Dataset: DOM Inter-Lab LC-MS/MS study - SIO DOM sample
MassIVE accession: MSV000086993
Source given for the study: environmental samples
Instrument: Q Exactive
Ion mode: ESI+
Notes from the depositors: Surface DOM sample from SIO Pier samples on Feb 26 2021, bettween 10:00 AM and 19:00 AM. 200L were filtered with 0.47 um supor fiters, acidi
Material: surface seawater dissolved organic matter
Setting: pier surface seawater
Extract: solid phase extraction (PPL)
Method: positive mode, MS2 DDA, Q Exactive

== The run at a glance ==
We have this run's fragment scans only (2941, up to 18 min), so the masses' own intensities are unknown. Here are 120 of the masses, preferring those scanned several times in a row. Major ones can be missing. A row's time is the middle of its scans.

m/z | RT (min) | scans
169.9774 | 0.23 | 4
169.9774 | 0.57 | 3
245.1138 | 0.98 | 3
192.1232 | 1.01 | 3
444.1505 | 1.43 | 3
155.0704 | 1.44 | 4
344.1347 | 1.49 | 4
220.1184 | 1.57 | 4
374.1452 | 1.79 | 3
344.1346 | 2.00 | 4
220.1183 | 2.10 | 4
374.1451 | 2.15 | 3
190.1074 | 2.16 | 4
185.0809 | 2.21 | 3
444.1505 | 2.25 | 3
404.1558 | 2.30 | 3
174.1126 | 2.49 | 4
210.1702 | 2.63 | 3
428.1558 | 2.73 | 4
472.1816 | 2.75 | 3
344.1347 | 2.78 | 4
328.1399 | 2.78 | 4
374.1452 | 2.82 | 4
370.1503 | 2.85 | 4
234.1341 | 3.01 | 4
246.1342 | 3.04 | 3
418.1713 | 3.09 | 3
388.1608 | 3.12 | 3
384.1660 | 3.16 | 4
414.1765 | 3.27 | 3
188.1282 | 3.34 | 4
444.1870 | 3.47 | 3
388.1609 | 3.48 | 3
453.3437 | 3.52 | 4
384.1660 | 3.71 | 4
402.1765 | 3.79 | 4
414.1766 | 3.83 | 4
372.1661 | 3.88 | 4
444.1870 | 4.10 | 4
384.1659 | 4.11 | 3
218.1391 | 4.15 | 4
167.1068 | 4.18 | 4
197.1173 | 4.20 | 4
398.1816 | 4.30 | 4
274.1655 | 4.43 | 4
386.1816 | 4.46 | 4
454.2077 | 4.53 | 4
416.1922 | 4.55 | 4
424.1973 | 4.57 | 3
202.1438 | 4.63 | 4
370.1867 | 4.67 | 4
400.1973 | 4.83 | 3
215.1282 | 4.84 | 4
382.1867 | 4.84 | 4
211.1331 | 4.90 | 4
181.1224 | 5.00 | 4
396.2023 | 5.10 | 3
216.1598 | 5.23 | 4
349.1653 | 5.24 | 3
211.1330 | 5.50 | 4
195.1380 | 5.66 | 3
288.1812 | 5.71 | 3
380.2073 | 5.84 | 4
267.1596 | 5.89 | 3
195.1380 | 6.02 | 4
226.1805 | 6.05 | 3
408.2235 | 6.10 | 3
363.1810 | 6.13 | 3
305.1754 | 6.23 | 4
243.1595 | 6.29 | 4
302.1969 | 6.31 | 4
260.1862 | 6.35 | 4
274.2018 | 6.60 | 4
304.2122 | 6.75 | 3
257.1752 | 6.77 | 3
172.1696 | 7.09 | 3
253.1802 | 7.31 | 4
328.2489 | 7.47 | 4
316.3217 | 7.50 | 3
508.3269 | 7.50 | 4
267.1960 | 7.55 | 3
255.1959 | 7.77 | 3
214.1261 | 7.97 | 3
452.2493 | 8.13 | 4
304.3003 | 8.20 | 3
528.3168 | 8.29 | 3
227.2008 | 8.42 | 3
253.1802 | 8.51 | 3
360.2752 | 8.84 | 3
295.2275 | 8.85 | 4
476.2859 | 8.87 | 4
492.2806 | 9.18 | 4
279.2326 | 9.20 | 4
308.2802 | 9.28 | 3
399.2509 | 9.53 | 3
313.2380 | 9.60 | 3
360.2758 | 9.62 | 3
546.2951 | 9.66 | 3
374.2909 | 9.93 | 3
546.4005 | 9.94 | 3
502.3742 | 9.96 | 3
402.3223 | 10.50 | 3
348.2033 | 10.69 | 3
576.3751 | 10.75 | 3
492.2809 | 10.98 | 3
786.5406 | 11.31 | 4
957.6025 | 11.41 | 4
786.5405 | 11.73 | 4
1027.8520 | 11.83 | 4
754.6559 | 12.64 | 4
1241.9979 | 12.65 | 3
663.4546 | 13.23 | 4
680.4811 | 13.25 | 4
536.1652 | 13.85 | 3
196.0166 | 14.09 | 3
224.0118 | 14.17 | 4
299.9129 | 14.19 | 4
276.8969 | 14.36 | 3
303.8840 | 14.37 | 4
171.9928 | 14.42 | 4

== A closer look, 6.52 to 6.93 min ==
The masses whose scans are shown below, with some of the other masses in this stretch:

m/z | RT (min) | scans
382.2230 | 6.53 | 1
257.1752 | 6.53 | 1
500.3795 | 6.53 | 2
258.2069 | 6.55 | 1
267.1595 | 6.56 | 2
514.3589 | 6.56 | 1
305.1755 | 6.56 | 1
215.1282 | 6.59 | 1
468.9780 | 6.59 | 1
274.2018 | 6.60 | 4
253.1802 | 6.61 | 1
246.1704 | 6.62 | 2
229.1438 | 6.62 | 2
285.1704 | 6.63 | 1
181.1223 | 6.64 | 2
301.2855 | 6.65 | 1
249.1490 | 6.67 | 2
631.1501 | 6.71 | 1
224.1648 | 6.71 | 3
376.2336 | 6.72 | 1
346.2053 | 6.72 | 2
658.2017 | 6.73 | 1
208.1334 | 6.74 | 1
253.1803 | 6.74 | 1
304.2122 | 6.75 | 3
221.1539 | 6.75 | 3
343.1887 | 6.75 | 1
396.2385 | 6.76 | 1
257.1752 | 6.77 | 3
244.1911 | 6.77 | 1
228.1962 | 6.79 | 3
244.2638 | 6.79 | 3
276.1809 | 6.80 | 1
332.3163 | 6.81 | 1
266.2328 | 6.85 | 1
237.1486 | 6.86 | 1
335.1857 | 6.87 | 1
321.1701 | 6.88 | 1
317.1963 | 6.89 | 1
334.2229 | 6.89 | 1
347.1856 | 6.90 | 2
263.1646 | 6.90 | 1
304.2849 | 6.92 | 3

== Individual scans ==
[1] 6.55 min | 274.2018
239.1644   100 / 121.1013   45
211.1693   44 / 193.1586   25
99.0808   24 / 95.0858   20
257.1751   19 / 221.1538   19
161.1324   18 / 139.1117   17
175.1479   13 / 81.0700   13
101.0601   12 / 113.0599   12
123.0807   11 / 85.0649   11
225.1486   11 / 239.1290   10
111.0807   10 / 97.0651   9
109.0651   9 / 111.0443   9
Composition C14H28NO4+; not identified further. Confidence 1.00.
Peak formulas, by exact mass: 257.1751 = C14H25O4+ (loss of NH3); 239.1644 = C14H23O3+ (loss of H2O + NH3); 225.1486 = C13H21O3+; 221.1538 = C14H21O2+ (loss of 2 H2O + NH3); 211.1693 = C13H23O2+ (loss of CH5NO2); 193.1586 = C13H21O+; 175.1479 = C13H19+; 161.1324 = C12H17+; 139.1117 = C9H15O+; 113.0599 = C6H9O2+; 111.0807 = C7H11O+; 111.0443 = C6H7O2+; 109.0651 = C7H9O+; 101.0601 = C5H9O2+; 99.0808 = C6H11O+; 97.0651 = C6H9O+; 95.0858 = C7H11+; 85.0649 = C5H9O+; 81.0700 = C6H9+

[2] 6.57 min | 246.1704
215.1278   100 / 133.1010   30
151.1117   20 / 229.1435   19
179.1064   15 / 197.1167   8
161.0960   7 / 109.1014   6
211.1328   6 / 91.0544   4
Composition C12H24NO4+; not identified further. Confidence 1.00.
Peak formulas, by exact mass: 229.1435 = C12H21O4+ (loss of NH3); 215.1278 = C11H19O4+ (loss of CH5N); 211.1328 = C12H19O3+ (loss of H2O + NH3); 197.1167 = C11H17O3+; 179.1064 = C11H15O2+; 161.0960 = C11H13O+; 151.1117 = C10H15O+; 133.1010 = C10H13+; 109.1014 = C8H13+

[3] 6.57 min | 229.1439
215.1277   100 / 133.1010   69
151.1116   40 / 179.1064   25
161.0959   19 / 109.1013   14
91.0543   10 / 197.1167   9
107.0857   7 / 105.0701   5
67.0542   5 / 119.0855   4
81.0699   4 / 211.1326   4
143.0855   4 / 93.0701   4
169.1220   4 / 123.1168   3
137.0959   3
Composition C12H21O4+; not identified further. Confidence 1.00.
Peak formulas, by exact mass: 215.1277 = C11H19O4+ (loss of CH2); 197.1167 = C11H17O3+ (loss of CH4O); 179.1064 = C11H15O2+; 161.0959 = C11H13O+; 151.1116 = C10H15O+ (loss of C2H6O3); 133.1010 = C10H13+; 119.0855 = C9H11+; 109.1013 = C8H13+; 107.0857 = C8H11+; 105.0701 = C8H9+; 91.0543 = C7H7+; 67.0542 = C5H7+

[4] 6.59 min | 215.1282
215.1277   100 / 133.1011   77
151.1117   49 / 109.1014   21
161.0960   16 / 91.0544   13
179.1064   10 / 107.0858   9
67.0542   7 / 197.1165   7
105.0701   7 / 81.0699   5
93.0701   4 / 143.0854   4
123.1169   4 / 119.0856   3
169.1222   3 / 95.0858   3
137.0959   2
Composition C11H19O4+; not identified further. Confidence 1.00.
Peak formulas, by exact mass: 215.1277 = precursor; 197.1165 = C11H17O3+ (loss of H2O); 179.1064 = C11H15O2+ (loss of 2 H2O); 161.0960 = C11H13O+ (loss of 3 H2O); 151.1117 = C10H15O+ (loss of CH2O2 + H2O); 143.0854 = C11H11+; 133.1011 = C10H13+; 123.1169 = C9H15+ (loss of C2H4O4); 119.0856 = C9H11+; 109.1014 = C8H13+; 107.0858 = C8H11+; 105.0701 = C8H9+; 93.0701 = C7H9+; 91.0544 = C7H7+; 81.0699 = C6H9+; 67.0542 = C5H7+

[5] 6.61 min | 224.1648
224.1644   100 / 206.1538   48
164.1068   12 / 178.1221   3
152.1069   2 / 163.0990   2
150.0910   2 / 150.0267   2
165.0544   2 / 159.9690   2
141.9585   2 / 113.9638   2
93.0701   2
C13H22NO2+; most likely C13H21NO2 as [M+H]+. No structure assigned. Confidence 0.86.
Peak formulas, by exact mass: 224.1644 = precursor; 206.1538 = C13H20NO+ (loss of H2O); 178.1221 = C11H16NO+ (loss of C2H6O); 164.1068 = C10H14NO+ (loss of C3H8O); 152.1069 = C9H14NO+ (loss of C4H8O)

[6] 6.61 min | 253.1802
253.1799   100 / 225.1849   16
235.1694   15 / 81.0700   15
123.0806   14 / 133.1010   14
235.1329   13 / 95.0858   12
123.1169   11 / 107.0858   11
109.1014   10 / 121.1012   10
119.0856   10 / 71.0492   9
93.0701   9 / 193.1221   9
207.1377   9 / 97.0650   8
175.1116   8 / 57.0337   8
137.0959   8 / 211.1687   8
Composition C15H25O3+; not identified further. Confidence 1.00.
Peak formulas, by exact mass: 253.1799 = precursor; 235.1694 = C15H23O2+ (loss of H2O); 225.1849 = C14H25O2+ (loss of CO); 211.1687 = C13H23O2+ (loss of C2H2O); 207.1377 = C13H19O2+ (loss of C2H6O); 193.1221 = C12H17O2+ (loss of C3H8O); 175.1116 = C12H15O+; 137.0959 = C9H13O+; 133.1010 = C10H13+; 123.1169 = C9H15+; 119.0856 = C9H11+; 109.1014 = C8H13+; 107.0858 = C8H11+; 97.0650 = C6H9O+; 95.0858 = C7H11+; 93.0701 = C7H9+; 81.0700 = C6H9+; 71.0492 = C4H7O+; 57.0337 = C3H5O+

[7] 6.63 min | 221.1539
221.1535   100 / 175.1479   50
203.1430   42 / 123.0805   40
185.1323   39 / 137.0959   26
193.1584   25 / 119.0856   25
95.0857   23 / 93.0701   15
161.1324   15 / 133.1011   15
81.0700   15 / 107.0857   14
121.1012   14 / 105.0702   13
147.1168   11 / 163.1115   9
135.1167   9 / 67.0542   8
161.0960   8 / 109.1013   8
Composition C14H21O2+; not identified further. Confidence 1.00.
Peak formulas, by exact mass: 221.1535 = precursor; 203.1430 = C14H19O+ (loss of H2O); 193.1584 = C13H21O+ (loss of CO); 185.1323 = C14H17+ (loss of 2 H2O); 175.1479 = C13H19+ (loss of CH2O2); 163.1115 = C11H15O+ (loss of C3H6O); 161.1324 = C12H17+ (loss of C2H4O2); 161.0960 = C11H13O+ (loss of C3H8O); 147.1168 = C11H15+ (loss of C3H6O2); 137.0959 = C9H13O+ (loss of C5H8O); 135.1167 = C10H15+ (loss of C4H6O2); 133.1011 = C10H13+ (loss of C4H8O2); 119.0856 = C9H11+; 109.1013 = C8H13+; 107.0857 = C8H11+; 105.0702 = C8H9+; 95.0857 = C7H11+; 93.0701 = C7H9+; 81.0700 = C6H9+; 67.0542 = C5H7+

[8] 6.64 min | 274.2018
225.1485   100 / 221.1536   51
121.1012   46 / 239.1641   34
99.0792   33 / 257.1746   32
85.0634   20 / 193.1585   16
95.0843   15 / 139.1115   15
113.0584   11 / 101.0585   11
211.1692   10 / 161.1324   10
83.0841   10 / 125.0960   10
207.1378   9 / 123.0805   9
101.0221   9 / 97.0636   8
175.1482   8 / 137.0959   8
C14H28NO4+; most likely C14H24O4 as [M+NH4]+. No structure assigned. Confidence 0.93.
Peak formulas, by exact mass: 257.1746 = C14H25O4+ (loss of NH3); 239.1641 = C14H23O3+ (loss of H2O + NH3); 225.1485 = C13H21O3+; 221.1536 = C14H21O2+ (loss of 2 H2O + NH3); 211.1692 = C13H23O2+ (loss of CH5NO2); 207.1378 = C13H19O2+; 193.1585 = C13H21O+; 175.1482 = C13H19+; 161.1324 = C12H17+; 139.1115 = C9H15O+; 137.0959 = C9H13O+; 125.0960 = C8H13O+

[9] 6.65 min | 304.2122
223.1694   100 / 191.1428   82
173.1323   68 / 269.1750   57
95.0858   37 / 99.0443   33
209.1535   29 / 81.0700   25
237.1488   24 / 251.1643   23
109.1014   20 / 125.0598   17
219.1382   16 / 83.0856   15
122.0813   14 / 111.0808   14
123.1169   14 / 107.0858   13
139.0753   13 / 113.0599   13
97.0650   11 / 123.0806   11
Composition C15H30NO5+; not identified further. Confidence 1.00.
Peak formulas, by exact mass: 269.1750 = C15H25O4+ (loss of H2O + NH3); 251.1643 = C15H23O3+ (loss of 2 H2O + NH3); 237.1488 = C14H21O3+; 223.1694 = C14H23O2+; 219.1382 = C14H19O2+; 209.1535 = C13H21O2+; 191.1428 = C13H19O+; 173.1323 = C13H17+; 139.0753 = C8H11O2+; 125.0598 = C7H9O2+; 123.1169 = C9H15+; 113.0599 = C6H9O2+; 111.0808 = C7H11O+; 109.1014 = C8H13+; 107.0858 = C8H11+; 99.0443 = C5H7O2+; 97.0650 = C6H9O+; 95.0858 = C7H11+; 83.0856 = C6H11+; 81.0700 = C6H9+

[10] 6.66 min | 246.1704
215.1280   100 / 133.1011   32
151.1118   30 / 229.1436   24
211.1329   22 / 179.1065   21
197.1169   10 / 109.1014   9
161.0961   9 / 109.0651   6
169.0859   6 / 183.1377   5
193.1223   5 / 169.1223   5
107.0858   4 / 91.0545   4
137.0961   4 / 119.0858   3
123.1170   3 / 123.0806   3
Composition C12H24NO4+; not identified further. Confidence 1.00.
Peak formulas, by exact mass: 229.1436 = C12H21O4+ (loss of NH3); 215.1280 = C11H19O4+ (loss of CH5N); 211.1329 = C12H19O3+ (loss of H2O + NH3); 197.1169 = C11H17O3+; 193.1223 = C12H17O2+ (loss of 2 H2O + NH3); 183.1377 = C11H19O2+ (loss of CH5NO2); 179.1065 = C11H15O2+; 169.1223 = C10H17O2+ (loss of C2H7NO2); 169.0859 = C9H13O3+; 161.0961 = C11H13O+; 151.1118 = C10H15O+; 133.1011 = C10H13+; 109.1014 = C8H13+; 109.0651 = C7H9O+

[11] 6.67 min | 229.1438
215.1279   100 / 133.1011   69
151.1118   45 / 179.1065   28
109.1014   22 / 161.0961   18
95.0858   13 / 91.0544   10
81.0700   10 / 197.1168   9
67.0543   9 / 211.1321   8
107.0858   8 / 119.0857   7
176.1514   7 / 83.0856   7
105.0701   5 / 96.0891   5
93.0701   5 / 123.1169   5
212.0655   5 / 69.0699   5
Composition C12H21O4+; not identified further. Confidence 1.00.
Peak formulas, by exact mass: 215.1279 = C11H19O4+ (loss of CH2); 197.1168 = C11H17O3+ (loss of CH4O); 179.1065 = C11H15O2+; 161.0961 = C11H13O+; 151.1118 = C10H15O+ (loss of C2H6O3); 133.1011 = C10H13+; 123.1169 = C9H15+; 119.0857 = C9H11+; 109.1014 = C8H13+; 107.0858 = C8H11+; 105.0701 = C8H9+; 95.0858 = C7H11+; 93.0701 = C7H9+; 91.0544 = C7H7+; 83.0856 = C6H11+; 81.0700 = C6H9+; 69.0699 = C5H9+; 67.0543 = C5H7+

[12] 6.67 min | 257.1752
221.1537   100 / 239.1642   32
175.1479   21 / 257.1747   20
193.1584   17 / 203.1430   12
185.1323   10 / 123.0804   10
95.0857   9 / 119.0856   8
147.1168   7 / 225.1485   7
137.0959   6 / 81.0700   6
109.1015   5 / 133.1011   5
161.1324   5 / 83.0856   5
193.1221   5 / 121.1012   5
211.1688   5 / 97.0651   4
Composition C14H25O4+; not identified further. Confidence 1.00. Likely class: Fatty Acyls.
Peak formulas, by exact mass: 257.1747 = precursor; 239.1642 = C14H23O3+ (loss of H2O); 225.1485 = C13H21O3+ (loss of CH4O); 221.1537 = C14H21O2+ (loss of 2 H2O); 211.1688 = C13H23O2+ (loss of CH2O2); 203.1430 = C14H19O+ (loss of 3 H2O); 193.1584 = C13H21O+ (loss of CH2O2 + H2O); 193.1221 = C12H17O2+; 185.1323 = C14H17+; 175.1479 = C13H19+; 161.1324 = C12H17+; 147.1168 = C11H15+; 137.0959 = C9H13O+; 133.1011 = C10H13+; 119.0856 = C9H11+; 109.1015 = C8H13+; 97.0651 = C6H9O+; 95.0857 = C7H11+; 83.0856 = C6H11+; 81.0700 = C6H9+

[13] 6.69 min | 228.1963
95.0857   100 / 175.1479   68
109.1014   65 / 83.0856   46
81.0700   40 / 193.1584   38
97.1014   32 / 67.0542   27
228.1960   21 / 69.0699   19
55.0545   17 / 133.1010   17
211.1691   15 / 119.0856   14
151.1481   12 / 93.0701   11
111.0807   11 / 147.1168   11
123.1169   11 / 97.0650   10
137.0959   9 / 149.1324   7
Composition C13H26NO2+; not identified further. Confidence 1.00.
Peak formulas, by exact mass: 228.1960 = precursor; 211.1691 = C13H23O2+ (loss of NH3); 193.1584 = C13H21O+ (loss of H2O + NH3); 175.1479 = C13H19+ (loss of 2 H2O + NH3); 151.1481 = C11H19+ (loss of C2H7NO2); 149.1324 = C11H17+; 147.1168 = C11H15+; 133.1010 = C10H13+; 123.1169 = C9H15+; 119.0856 = C9H11+; 111.0807 = C7H11O+; 109.1014 = C8H13+; 97.1014 = C7H13+; 97.0650 = C6H9O+; 95.0857 = C7H11+; 93.0701 = C7H9+; 83.0856 = C6H11+; 81.0700 = C6H9+; 69.0699 = C5H9+; 67.0542 = C5H7+; 55.0545 = C4H7+

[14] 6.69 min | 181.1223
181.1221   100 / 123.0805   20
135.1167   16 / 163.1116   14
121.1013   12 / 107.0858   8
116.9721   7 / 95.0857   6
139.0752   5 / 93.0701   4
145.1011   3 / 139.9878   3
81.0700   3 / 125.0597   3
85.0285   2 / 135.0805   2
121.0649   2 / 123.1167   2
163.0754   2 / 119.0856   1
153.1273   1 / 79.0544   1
Composition C11H17O2+; not identified further. Confidence 1.00.
Peak formulas, by exact mass: 181.1221 = precursor; 163.1116 = C11H15O+ (loss of H2O); 153.1273 = C10H17O+ (loss of CO); 145.1011 = C11H13+ (loss of 2 H2O); 139.0752 = C8H11O2+ (loss of C3H6); 135.1167 = C10H15+ (loss of CH2O2); 135.0805 = C9H11O+ (loss of C2H6O); 125.0597 = C7H9O2+ (loss of C4H8); 123.1167 = C9H15+ (loss of C2H2O2); 121.0649 = C8H9O+ (loss of C3H8O); 119.0856 = C9H11+ (loss of C2H6O2); 107.0858 = C8H11+ (loss of C3H6O2); 95.0857 = C7H11+ (loss of C4H6O2); 93.0701 = C7H9+ (loss of C4H8O2); 85.0285 = C4H5O2+ (loss of C7H12); 81.0700 = C6H9+; 79.0544 = C6H7+

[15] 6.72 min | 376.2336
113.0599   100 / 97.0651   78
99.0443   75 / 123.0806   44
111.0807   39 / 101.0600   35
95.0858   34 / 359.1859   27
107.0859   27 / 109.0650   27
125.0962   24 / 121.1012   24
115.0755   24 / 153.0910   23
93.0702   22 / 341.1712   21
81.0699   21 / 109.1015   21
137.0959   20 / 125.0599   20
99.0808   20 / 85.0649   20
C18H34NO7+; most likely C18H30O7 as [M+NH4]+. No structure assigned. Confidence 0.90.
Peak formulas, by exact mass: 153.0910 = C9H13O2+; 137.0959 = C9H13O+; 125.0962 = C8H13O+; 125.0599 = C7H9O2+; 115.0755 = C6H11O2+; 113.0599 = C6H9O2+; 111.0807 = C7H11O+; 109.1015 = C8H13+; 109.0650 = C7H9O+; 107.0859 = C8H11+; 101.0600 = C5H9O2+; 99.0808 = C6H11O+; 99.0443 = C5H7O2+; 97.0651 = C6H9O+; 95.0858 = C7H11+; 93.0702 = C7H9+; 85.0649 = C5H9O+; 81.0699 = C6H9+

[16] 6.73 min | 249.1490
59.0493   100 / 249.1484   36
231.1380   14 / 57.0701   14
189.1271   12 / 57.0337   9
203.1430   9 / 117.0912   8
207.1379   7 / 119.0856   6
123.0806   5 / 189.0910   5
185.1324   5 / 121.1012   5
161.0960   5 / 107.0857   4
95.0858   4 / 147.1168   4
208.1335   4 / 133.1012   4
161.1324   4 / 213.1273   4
Composition C15H21O3+; not identified further. Confidence 1.00.
Peak formulas, by exact mass: 249.1484 = precursor; 231.1380 = C15H19O2+ (loss of H2O); 207.1379 = C13H19O2+ (loss of C2H2O); 203.1430 = C14H19O+ (loss of CH2O2); 189.1271 = C13H17O+ (loss of C2H4O2); 189.0910 = C12H13O2+ (loss of C3H8O); 185.1324 = C14H17+ (loss of CH2O2 + H2O); 161.0960 = C11H13O+ (loss of C4H8O2); 147.1168 = C11H15+; 119.0856 = C9H11+; 117.0912 = C6H13O2+; 107.0857 = C8H11+; 95.0858 = C7H11+; 59.0493 = C3H7O+; 57.0701 = C4H9+; 57.0337 = C3H5O+

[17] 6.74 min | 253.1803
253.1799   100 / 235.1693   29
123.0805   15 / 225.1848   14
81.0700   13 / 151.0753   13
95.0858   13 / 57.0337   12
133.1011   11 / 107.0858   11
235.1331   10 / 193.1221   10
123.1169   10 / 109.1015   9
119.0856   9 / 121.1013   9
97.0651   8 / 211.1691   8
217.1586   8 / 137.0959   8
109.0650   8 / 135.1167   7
C15H25O3+; most likely C15H24O3 as [M+H]+. No structure assigned. Confidence 0.91.
Peak formulas, by exact mass: 253.1799 = precursor; 235.1693 = C15H23O2+ (loss of H2O); 225.1848 = C14H25O2+ (loss of CO); 217.1586 = C15H21O+ (loss of 2 H2O); 211.1691 = C13H23O2+ (loss of C2H2O); 193.1221 = C12H17O2+ (loss of C3H8O); 151.0753 = C9H11O2+; 137.0959 = C9H13O+; 135.1167 = C10H15+; 133.1011 = C10H13+; 123.1169 = C9H15+; 119.0856 = C9H11+; 109.1015 = C8H13+; 109.0650 = C7H9O+; 107.0858 = C8H11+; 97.0651 = C6H9O+; 95.0858 = C7H11+; 81.0700 = C6H9+; 57.0337 = C3H5O+
Possible structures for C15H24O3 [M+H]+ (probability): 9-(3,5-dimethylfuran-2-yl)-nonanoic acid, Cc1cc(C)c(CCCCCCCCC(=O)O)o1, p=0.08; 3-Methyl-5-propyl-2-furanheptanoic acid, CCCc1cc(C)c(CCCCCCC(=O)O)o1, p=0.04; none of these, p=0.88

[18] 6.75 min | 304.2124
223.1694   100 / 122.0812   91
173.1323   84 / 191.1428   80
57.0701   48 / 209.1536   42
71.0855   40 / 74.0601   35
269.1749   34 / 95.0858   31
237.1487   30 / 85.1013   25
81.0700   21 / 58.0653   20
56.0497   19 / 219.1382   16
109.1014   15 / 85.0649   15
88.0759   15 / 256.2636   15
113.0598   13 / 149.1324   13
Composition C15H30NO5+; not identified further. Confidence 1.00.
Peak formulas, by exact mass: 269.1749 = C15H25O4+ (loss of H2O + NH3); 237.1487 = C14H21O3+; 223.1694 = C14H23O2+; 219.1382 = C14H19O2+; 209.1536 = C13H21O2+; 191.1428 = C13H19O+; 173.1323 = C13H17+; 149.1324 = C11H17+; 113.0598 = C6H9O2+; 109.1014 = C8H13+; 95.0858 = C7H11+; 85.1013 = C6H13+; 85.0649 = C5H9O+; 81.0700 = C6H9+; 71.0855 = C5H11+; 57.0701 = C4H9+

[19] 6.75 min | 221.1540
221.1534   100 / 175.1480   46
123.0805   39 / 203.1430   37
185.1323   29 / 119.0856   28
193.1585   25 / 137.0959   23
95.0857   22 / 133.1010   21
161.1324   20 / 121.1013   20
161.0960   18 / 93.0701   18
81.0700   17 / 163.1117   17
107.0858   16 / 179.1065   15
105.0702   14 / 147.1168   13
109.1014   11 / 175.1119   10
Composition C14H21O2+; not identified further. Confidence 1.00.
Peak formulas, by exact mass: 221.1534 = precursor; 203.1430 = C14H19O+ (loss of H2O); 193.1585 = C13H21O+ (loss of CO); 185.1323 = C14H17+ (loss of 2 H2O); 179.1065 = C11H15O2+ (loss of C3H6); 175.1480 = C13H19+ (loss of CH2O2); 175.1119 = C12H15O+ (loss of C2H6O); 163.1117 = C11H15O+ (loss of C3H6O); 161.1324 = C12H17+ (loss of C2H4O2); 161.0960 = C11H13O+ (loss of C3H8O); 147.1168 = C11H15+ (loss of C3H6O2); 137.0959 = C9H13O+ (loss of C5H8O); 133.1010 = C10H13+ (loss of C4H8O2); 119.0856 = C9H11+; 109.1014 = C8H13+; 107.0858 = C8H11+; 105.0702 = C8H9+; 95.0857 = C7H11+; 93.0701 = C7H9+; 81.0700 = C6H9+

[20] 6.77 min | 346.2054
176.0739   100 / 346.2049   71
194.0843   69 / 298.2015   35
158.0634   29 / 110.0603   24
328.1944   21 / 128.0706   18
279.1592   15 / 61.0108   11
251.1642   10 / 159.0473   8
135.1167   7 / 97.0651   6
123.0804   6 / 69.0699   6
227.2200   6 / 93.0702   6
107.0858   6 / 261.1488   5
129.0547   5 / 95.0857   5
Ion formula probably C17H32NO4S+. Confidence 0.87.
Peak formulas, by exact mass: 346.2049 = precursor; 328.1944 = C17H30NO3S+ (loss of H2O); 298.2015 = C16H28NO4+ (loss of CH4S); 251.1642 = C15H23O3+; 194.0843 = C7H16NO3S+; 176.0739 = C7H14NO2S+; 159.0473 = C7H11O2S+; 158.0634 = C7H12NOS+; 135.1167 = C10H15+; 129.0547 = C6H9O3+; 128.0706 = C6H10NO2+; 110.0603 = C6H8NO+; 107.0858 = C8H11+; 97.0651 = C6H9O+; 95.0857 = C7H11+; 93.0702 = C7H9+; 69.0699 = C5H9+; 61.0108 = C2H5S+

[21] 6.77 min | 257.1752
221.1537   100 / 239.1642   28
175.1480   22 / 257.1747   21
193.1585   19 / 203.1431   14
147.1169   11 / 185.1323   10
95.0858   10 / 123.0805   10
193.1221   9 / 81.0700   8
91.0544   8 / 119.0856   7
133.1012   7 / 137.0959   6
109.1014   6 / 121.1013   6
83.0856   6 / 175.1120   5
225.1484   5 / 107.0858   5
Composition C14H25O4+; not identified further. Confidence 1.00. Likely class: Fatty Acyls.
Peak formulas, by exact mass: 257.1747 = precursor; 239.1642 = C14H23O3+ (loss of H2O); 225.1484 = C13H21O3+ (loss of CH4O); 221.1537 = C14H21O2+ (loss of 2 H2O); 203.1431 = C14H19O+ (loss of 3 H2O); 193.1585 = C13H21O+ (loss of CH2O2 + H2O); 193.1221 = C12H17O2+; 185.1323 = C14H17+; 175.1480 = C13H19+; 175.1120 = C12H15O+; 147.1169 = C11H15+; 137.0959 = C9H13O+; 133.1012 = C10H13+; 119.0856 = C9H11+; 109.1014 = C8H13+; 107.0858 = C8H11+; 95.0858 = C7H11+; 91.0544 = C7H7+; 83.0856 = C6H11+; 81.0700 = C6H9+

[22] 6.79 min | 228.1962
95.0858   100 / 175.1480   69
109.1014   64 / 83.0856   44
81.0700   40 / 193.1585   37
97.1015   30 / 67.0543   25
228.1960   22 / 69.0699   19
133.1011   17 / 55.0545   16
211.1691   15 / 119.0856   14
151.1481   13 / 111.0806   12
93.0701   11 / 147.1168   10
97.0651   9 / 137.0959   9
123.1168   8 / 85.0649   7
Composition C13H26NO2+; not identified further. Confidence 1.00.
Peak formulas, by exact mass: 228.1960 = precursor; 211.1691 = C13H23O2+ (loss of NH3); 193.1585 = C13H21O+ (loss of H2O + NH3); 175.1480 = C13H19+ (loss of 2 H2O + NH3); 151.1481 = C11H19+ (loss of C2H7NO2); 147.1168 = C11H15+; 133.1011 = C10H13+; 123.1168 = C9H15+; 119.0856 = C9H11+; 111.0806 = C7H11O+; 109.1014 = C8H13+; 97.1015 = C7H13+; 97.0651 = C6H9O+; 95.0858 = C7H11+; 93.0701 = C7H9+; 85.0649 = C5H9O+; 83.0856 = C6H11+; 81.0700 = C6H9+; 69.0699 = C5H9+; 67.0543 = C5H7+; 55.0545 = C4H7+

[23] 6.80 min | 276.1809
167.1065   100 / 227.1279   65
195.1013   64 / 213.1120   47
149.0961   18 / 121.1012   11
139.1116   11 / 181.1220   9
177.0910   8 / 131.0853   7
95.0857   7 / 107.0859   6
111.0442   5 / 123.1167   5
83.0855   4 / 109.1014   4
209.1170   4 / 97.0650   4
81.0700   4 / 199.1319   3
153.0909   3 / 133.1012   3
Composition C13H26NO5+; not identified further. Confidence 1.00.
Peak formulas, by exact mass: 227.1279 = C12H19O4+; 213.1120 = C11H17O4+; 209.1170 = C12H17O3+; 195.1013 = C11H15O3+; 181.1220 = C11H17O2+; 177.0910 = C11H13O2+; 167.1065 = C10H15O2+; 149.0961 = C10H13O+; 139.1116 = C9H15O+; 131.0853 = C10H11+; 123.1167 = C9H15+; 111.0442 = C6H7O2+; 109.1014 = C8H13+; 107.0859 = C8H11+; 95.0857 = C7H11+; 83.0855 = C6H11+

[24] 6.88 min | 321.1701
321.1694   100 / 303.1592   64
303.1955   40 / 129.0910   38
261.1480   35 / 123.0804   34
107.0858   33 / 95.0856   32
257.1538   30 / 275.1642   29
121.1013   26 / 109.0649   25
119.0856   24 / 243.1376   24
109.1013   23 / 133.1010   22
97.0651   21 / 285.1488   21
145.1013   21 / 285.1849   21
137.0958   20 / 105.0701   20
Composition C18H25O5+; not identified further. Confidence 0.99.
Peak formulas, by exact mass: 321.1694 = precursor; 303.1592 = C18H23O4+ (loss of H2O); 285.1488 = C18H21O3+ (loss of 2 H2O); 275.1642 = C17H23O3+ (loss of CH2O2); 261.1480 = C16H21O3+ (loss of C2H4O2); 257.1538 = C17H21O2+ (loss of CH2O2 + H2O); 243.1376 = C16H19O2+ (loss of C2H6O3); 145.1013 = C11H13+; 137.0958 = C9H13O+; 133.1010 = C10H13+; 129.0910 = C7H13O2+; 119.0856 = C9H11+; 109.1013 = C8H13+; 109.0649 = C7H9O+; 107.0858 = C8H11+; 105.0701 = C8H9+; 97.0651 = C6H9O+; 95.0856 = C7H11+

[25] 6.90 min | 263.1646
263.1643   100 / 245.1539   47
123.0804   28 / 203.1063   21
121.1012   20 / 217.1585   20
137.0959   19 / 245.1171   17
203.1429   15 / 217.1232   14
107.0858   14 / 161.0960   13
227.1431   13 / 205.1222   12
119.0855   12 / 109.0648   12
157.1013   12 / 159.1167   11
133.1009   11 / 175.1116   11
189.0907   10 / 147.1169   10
Composition C16H23O3+; not identified further. Confidence 1.00.
Peak formulas, by exact mass: 263.1643 = precursor; 245.1539 = C16H21O2+ (loss of H2O); 227.1431 = C16H19O+ (loss of 2 H2O); 217.1585 = C15H21O+ (loss of CH2O2); 217.1232 = C14H17O2+ (loss of C2H6O); 205.1222 = C13H17O2+ (loss of C3H6O); 203.1429 = C14H19O+ (loss of C2H4O2); 203.1063 = C13H15O2+ (loss of C3H8O); 189.0907 = C12H13O2+ (loss of C4H10O); 175.1116 = C12H15O+ (loss of C4H8O2); 161.0960 = C11H13O+; 159.1167 = C12H15+; 157.1013 = C12H13+; 147.1169 = C11H15+; 137.0959 = C9H13O+; 133.1009 = C10H13+; 119.0855 = C9H11+; 109.0648 = C7H9O+; 107.0858 = C8H11+

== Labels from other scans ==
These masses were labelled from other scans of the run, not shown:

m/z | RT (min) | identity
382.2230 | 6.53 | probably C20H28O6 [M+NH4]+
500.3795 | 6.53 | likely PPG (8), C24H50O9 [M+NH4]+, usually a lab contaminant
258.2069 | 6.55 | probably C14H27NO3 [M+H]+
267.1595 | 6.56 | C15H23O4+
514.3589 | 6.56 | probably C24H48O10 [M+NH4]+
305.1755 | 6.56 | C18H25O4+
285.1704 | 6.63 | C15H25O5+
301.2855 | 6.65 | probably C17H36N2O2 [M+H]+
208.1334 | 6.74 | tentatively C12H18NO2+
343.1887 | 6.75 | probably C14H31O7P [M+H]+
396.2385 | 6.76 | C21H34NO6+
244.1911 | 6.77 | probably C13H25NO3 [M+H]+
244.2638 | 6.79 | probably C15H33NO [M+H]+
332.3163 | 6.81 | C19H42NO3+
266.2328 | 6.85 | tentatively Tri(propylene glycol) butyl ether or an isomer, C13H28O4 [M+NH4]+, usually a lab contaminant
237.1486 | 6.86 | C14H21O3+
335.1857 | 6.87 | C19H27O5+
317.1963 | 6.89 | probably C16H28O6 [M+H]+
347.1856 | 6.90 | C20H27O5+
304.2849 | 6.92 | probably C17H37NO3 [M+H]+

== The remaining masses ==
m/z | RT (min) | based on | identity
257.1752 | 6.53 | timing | probably [M+H]+ of the molecule that gives 274.2018 (C14H24O4)
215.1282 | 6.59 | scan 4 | C11H19O4+
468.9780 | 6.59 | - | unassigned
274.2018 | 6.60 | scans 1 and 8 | probably C14H24O4 [M+NH4]+
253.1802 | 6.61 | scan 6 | C15H25O3+
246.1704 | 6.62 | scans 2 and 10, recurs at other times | C12H24NO4+ (perhaps background, or a peak's tail)
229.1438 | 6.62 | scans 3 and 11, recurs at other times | C12H21O4+ (perhaps background, or a peak's tail)
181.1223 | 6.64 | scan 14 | C11H17O2+
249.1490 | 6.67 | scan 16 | C15H21O3+
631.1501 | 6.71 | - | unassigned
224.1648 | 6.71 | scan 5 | probably C13H21NO2 [M+H]+
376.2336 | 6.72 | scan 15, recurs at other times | probably C18H30O7 [M+NH4]+ (perhaps background, or a peak's tail)
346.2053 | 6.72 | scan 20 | tentatively C17H32NO4S+
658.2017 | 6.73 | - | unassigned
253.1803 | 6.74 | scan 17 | probably C15H24O3 [M+H]+
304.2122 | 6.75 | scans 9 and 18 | C15H30NO5+
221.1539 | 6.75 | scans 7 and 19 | C14H21O2+
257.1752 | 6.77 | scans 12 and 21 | C14H25O4+
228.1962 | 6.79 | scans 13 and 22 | C13H26NO2+
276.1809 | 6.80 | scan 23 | C13H26NO5+
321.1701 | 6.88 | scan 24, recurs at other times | C18H25O5+ (perhaps background, or a peak's tail)
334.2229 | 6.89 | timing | probably [M+NH4]+ of the molecule that gives 317.1963 (C16H28O6)
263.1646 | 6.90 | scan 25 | C16H23O3+

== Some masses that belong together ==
- At 6.60 min, 2 masses probably come from one molecule, C14H24O4: 274.2018 [M+NH4]+ and 257.1752 [M+H]+.
- At 6.89 min, 2 masses probably come from one molecule, C16H28O6: 317.1963 [M+H]+ and 334.2229 [M+NH4]+.